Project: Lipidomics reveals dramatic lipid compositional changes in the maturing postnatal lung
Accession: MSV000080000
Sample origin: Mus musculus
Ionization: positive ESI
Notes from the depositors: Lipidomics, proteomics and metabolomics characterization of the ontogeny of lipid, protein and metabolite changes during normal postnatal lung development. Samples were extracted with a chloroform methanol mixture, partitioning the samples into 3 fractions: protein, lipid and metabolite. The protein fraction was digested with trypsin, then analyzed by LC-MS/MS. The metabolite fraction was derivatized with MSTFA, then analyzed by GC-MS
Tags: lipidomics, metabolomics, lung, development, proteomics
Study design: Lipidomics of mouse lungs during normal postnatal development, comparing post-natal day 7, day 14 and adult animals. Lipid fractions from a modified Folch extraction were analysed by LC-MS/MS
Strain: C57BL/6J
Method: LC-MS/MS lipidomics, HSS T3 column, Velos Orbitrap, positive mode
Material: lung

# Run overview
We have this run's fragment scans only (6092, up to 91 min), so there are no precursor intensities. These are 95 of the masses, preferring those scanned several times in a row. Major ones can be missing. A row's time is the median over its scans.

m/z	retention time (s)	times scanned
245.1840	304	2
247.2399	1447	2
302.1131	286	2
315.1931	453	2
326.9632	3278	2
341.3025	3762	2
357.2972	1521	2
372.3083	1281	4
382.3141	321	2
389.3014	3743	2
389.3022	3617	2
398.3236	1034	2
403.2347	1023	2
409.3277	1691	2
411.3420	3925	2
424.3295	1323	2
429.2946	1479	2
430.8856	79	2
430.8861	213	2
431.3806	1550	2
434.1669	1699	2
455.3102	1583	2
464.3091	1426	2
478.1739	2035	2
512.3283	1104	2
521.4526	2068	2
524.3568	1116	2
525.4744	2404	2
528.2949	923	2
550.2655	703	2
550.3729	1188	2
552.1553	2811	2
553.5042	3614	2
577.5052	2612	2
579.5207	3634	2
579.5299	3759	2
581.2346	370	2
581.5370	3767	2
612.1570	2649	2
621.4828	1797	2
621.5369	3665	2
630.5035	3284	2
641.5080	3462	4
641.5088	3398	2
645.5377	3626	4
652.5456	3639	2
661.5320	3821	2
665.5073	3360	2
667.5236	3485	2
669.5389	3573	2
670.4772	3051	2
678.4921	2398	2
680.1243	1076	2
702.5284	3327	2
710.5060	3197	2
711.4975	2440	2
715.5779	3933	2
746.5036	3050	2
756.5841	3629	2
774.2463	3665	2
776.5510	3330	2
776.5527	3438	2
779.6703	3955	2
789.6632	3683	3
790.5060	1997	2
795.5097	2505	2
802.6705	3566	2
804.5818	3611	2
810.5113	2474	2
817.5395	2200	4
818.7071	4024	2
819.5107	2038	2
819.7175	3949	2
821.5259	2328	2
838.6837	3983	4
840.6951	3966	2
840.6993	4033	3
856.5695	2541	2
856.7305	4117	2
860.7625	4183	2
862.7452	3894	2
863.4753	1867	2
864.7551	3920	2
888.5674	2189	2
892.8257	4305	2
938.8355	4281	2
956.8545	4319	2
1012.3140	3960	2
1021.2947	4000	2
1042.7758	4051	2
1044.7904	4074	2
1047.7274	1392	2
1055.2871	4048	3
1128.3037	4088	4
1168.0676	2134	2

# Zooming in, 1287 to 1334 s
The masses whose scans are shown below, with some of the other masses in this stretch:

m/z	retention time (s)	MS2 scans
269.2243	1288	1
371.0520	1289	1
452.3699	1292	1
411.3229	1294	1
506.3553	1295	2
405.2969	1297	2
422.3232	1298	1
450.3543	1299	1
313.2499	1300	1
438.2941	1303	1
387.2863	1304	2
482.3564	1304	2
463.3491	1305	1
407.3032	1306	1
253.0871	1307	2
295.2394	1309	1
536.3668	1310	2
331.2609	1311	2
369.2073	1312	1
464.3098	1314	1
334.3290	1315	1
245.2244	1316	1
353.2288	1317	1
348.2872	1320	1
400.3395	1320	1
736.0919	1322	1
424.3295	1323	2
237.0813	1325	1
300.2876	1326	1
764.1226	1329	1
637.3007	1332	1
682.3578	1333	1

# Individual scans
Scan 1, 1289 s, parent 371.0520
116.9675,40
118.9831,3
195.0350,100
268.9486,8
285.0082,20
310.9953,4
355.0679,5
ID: Likely metal adduct ion. Estimated probability 0.78.

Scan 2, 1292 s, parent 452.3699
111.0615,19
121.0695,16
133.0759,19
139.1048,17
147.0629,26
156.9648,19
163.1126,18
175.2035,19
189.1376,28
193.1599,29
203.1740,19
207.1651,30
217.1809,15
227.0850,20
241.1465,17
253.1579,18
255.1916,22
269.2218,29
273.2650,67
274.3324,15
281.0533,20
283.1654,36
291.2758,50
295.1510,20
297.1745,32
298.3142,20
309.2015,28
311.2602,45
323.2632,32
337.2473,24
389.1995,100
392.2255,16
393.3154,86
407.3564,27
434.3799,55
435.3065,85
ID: Ion formula probably C27H50NO4+. This scan alone may not settle the call.

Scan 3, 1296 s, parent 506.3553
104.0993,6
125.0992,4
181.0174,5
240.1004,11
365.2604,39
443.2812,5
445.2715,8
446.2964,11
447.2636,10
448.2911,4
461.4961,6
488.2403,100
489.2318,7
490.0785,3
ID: Ion formula C26H53NO6P+; adduct and structure open. This scan alone may not settle the call. Much of the strong signal is not assigned to this ion.

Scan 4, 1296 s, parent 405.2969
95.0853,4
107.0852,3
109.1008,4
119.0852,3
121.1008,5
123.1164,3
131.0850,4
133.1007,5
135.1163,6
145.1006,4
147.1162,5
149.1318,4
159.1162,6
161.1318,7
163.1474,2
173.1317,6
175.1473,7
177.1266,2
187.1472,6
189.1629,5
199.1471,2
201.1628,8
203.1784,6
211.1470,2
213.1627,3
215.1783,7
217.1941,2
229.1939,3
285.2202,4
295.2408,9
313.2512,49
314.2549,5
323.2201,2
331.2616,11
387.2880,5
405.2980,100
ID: C25H41O4+; most likely C25H40O4 as [M+H]+. No structure assigned. Estimated probability 0.88. Class: Glycerolipids.
Peak assignments: 95.0853 = C7H11+; 107.0852 = C8H11+; 109.1008 = C8H13+; 119.0852 = C9H11+; 121.1008 = C9H13+; 123.1164 = C9H15+; 131.0850 = C10H11+; 133.1007 = C10H13+; 135.1163 = C10H15+; 145.1006 = C11H13+; 147.1162 = C11H15+; 149.1318 = C11H17+; 159.1162 = C12H15+; 161.1318 = C12H17+; 163.1474 = C12H19+; 173.1317 = C13H17+; 175.1473 = C13H19+; 177.1266 = C12H17O+; 187.1472 = C14H19+; 189.1629 = C14H21+; 199.1471 = C15H19+; 201.1628 = C15H21+; 203.1784 = C15H23+; 211.1470 = C16H19+; 213.1627 = C16H21+ loss of C9H20O4; 215.1783 = C16H23+ loss of C9H18O4; 217.1941 = C16H25+ loss of C9H16O4; 229.1939 = C17H25+ loss of C8H16O4; 285.2202 = C20H29O+ loss of C5H12O3; 295.2408 = C22H31+; 313.2512 = C22H33O+ loss of C3H8O3; 323.2201 = C19H31O4+ loss of C6H10; 331.2616 = C22H35O2+ loss of C3H6O2; 387.2880 = C25H39O3+ loss of H2O; 405.2980 = C25H41O4+ precursor

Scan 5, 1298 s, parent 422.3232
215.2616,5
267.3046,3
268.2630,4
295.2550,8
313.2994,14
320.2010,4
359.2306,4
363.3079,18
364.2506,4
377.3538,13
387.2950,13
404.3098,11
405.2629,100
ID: Ion formula probably C25H44NO4+. Much of the strong signal is not assigned to this ion.

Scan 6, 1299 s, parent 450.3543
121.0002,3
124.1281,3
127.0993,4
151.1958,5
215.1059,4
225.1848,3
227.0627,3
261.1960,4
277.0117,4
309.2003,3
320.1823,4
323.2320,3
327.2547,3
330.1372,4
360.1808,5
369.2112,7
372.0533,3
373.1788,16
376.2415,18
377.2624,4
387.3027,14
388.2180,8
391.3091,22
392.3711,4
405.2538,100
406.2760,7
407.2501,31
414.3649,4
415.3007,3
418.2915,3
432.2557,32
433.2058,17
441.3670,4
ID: Ion formula probably C27H48NO4+. This scan alone may not settle the call. Much of the strong signal is not assigned to this ion.

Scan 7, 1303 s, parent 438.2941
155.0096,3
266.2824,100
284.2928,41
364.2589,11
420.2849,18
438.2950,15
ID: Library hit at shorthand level: LPE O-16:1 | C21H44NO6P | [M+H]+. The chain is known only by its carbons and double bonds.
Peak assignments: 155.0096 = C3H8O5P+; 266.2824 = C18H36N+ loss of C3H9O6P; 284.2928 = C18H38NO+ loss of C3H7O5P; 364.2589 = C18H39NO4P+ loss of C3H6O2; 420.2849 = C21H43NO5P+ loss of H2O; 438.2950 = C21H45NO6P+ precursor

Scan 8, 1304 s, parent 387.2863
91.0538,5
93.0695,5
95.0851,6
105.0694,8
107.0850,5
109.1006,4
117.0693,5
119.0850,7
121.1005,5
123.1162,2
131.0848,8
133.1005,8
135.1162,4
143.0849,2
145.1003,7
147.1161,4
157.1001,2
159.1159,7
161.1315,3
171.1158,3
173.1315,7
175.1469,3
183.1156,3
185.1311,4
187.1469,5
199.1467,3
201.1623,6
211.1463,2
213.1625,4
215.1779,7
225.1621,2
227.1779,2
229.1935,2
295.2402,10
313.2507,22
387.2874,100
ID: A weak lead: MG 22:5, C25H40O4, [M+H-H2O]+. Estimated probability 0.53.
Peak assignments: 91.0538 = C7H7+; 93.0695 = C7H9+; 95.0851 = C7H11+; 105.0694 = C8H9+; 107.0850 = C8H11+; 109.1006 = C8H13+; 117.0693 = C9H9+; 119.0850 = C9H11+; 121.1005 = C9H13+; 123.1162 = C9H15+; 131.0848 = C10H11+; 133.1005 = C10H13+; 135.1162 = C10H15+; 143.0849 = C11H11+; 145.1003 = C11H13+; 147.1161 = C11H15+; 157.1001 = C12H13+; 159.1159 = C12H15+; 161.1315 = C12H17+; 171.1158 = C13H15+; 173.1315 = C13H17+; 175.1469 = C13H19+; 183.1156 = C14H15+; 185.1311 = C14H17+; 187.1469 = C14H19+; 199.1467 = C15H19+ loss of C10H20O3; 201.1623 = C15H21+ loss of C10H18O3; 211.1463 = C16H19+ loss of C9H20O3; 213.1625 = C16H21+ loss of C9H18O3; 215.1779 = C16H23+ loss of C9H16O3; 225.1621 = C17H21+ loss of C8H18O3; 227.1779 = C17H23+ loss of C8H16O3; 229.1935 = C17H25+ loss of C8H14O3; 295.2402 = C22H31+ loss of C3H8O3; 313.2507 = C22H33O+ loss of C3H6O2; 387.2874 = C25H39O3+ precursor

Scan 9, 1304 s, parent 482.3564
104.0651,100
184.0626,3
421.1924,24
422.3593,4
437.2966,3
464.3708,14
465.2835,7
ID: Ion formula C24H53NO6P+; adduct and structure open. This scan alone may not settle the call. Much of the strong signal is not assigned to this ion.

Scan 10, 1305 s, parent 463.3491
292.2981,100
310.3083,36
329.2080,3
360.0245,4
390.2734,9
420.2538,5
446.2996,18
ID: Candidate ion formulas, none certain: C27H47N2O4+, score 0.51. If right, neutral C27H46N2O4, [M+H]+. If C27H47N2O4+: fragment formulas: 310.3083 C20H40NO+, 292.2981 C20H38N+.

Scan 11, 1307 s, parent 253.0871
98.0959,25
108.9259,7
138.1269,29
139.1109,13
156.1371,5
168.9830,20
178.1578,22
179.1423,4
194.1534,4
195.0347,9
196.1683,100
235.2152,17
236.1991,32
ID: Low-mass fragments fit 139.1109 C9H15O+.

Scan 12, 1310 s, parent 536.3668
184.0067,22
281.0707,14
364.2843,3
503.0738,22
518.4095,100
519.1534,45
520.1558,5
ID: Ion formula C27H55NO7P+; adduct and structure open. This scan alone may not settle the call. Much of the strong signal is not assigned to this ion.

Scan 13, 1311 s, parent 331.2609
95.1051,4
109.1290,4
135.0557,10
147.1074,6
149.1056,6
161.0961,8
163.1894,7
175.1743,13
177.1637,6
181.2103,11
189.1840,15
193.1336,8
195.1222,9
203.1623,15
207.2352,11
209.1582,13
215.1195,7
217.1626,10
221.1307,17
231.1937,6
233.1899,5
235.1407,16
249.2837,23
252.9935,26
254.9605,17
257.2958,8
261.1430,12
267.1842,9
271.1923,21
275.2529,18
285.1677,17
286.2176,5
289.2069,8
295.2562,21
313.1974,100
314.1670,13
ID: Ion formula C22H35O2+; adduct and structure open. This scan alone may not settle the call. Much of the strong signal is not assigned to this ion.

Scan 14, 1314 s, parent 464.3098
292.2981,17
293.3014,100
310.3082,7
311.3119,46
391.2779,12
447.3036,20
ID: Ion formula C23H47NO6P+; adduct and structure open. Much of the strong signal is not assigned to this ion.

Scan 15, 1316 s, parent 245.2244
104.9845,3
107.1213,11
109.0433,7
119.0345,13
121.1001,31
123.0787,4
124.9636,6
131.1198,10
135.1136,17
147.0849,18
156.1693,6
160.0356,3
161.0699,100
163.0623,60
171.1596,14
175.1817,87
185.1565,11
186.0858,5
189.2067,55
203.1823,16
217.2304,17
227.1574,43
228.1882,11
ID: Ion formula probably C18H29+. Another ion of the same compound would help confirm this. Much of the strong signal is not assigned to this ion.

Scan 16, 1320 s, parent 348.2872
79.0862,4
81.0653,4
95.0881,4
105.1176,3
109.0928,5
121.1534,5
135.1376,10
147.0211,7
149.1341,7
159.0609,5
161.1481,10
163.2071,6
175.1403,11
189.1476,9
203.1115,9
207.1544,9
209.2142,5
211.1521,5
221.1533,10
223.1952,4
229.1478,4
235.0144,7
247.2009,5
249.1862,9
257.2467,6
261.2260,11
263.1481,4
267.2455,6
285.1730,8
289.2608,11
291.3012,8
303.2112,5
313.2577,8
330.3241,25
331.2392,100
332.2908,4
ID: Ion formula probably C22H38NO2+. Much of the strong signal is not assigned to this ion.

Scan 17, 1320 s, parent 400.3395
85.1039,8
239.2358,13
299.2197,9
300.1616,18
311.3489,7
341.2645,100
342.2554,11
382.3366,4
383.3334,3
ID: Ion formula probably C23H46NO4+. Much of the strong signal is not assigned to this ion.

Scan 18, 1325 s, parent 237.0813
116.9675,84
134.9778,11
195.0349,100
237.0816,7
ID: Likely inorganic or metal-containing ion. Estimated probability 0.93.

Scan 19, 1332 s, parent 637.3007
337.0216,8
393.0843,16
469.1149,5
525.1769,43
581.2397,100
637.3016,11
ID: Candidate ion formulas, none certain: C29H49O15+, score 0.86. If right, neutral C29H48O15, [M+H]+. If C29H49O15+: assigned ions: 581.2397 C25H41O15+, 525.1769 C21H33O15+, 469.1149 C17H25O15+, 393.0843 C11H21O15+. Losses from the precursor: C4H8 to 581.2397.

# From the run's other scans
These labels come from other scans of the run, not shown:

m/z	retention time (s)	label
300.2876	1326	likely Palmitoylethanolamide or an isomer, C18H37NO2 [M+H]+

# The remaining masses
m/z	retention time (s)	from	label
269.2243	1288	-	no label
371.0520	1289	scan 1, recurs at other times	probably a metal adduct ion (perhaps background, or a peak's tail)
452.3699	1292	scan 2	tentatively C27H50NO4+
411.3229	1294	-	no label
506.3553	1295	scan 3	probably C26H53NO6P+ (the spectrum may be mixed)
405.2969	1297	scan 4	probably C25H40O4 [M+H]+
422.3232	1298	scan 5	tentatively C25H44NO4+ (the spectrum may be mixed)
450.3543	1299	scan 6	tentatively C27H48NO4+ (the spectrum may be mixed)
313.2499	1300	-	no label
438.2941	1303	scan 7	putatively LPE O-16:1, C21H44NO6P [M+H]+
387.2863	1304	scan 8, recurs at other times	tentatively MG 22:5, C25H40O4 [M+H-H2O]+ (perhaps background, or a peak's tail)
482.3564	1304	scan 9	probably C24H53NO6P+ (the spectrum may be mixed)
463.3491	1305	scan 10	no label
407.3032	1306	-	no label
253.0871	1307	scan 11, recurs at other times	no label (perhaps background, or a peak's tail)
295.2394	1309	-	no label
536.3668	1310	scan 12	probably C27H55NO7P+ (the spectrum may be mixed)
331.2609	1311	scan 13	probably C22H35O2+ (the spectrum may be mixed)
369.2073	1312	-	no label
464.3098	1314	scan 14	probably C23H47NO6P+ (the spectrum may be mixed)
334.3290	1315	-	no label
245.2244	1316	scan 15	tentatively C18H29+ (the spectrum may be mixed)
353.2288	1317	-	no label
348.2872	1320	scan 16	tentatively C22H38NO2+ (the spectrum may be mixed)
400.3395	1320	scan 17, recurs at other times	tentatively C23H46NO4+ (the spectrum may be mixed) (perhaps background, or a peak's tail)
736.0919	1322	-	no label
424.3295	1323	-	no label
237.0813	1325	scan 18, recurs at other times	probably an inorganic or metal-containing ion (perhaps background, or a peak's tail)
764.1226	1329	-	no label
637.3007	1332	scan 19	no label
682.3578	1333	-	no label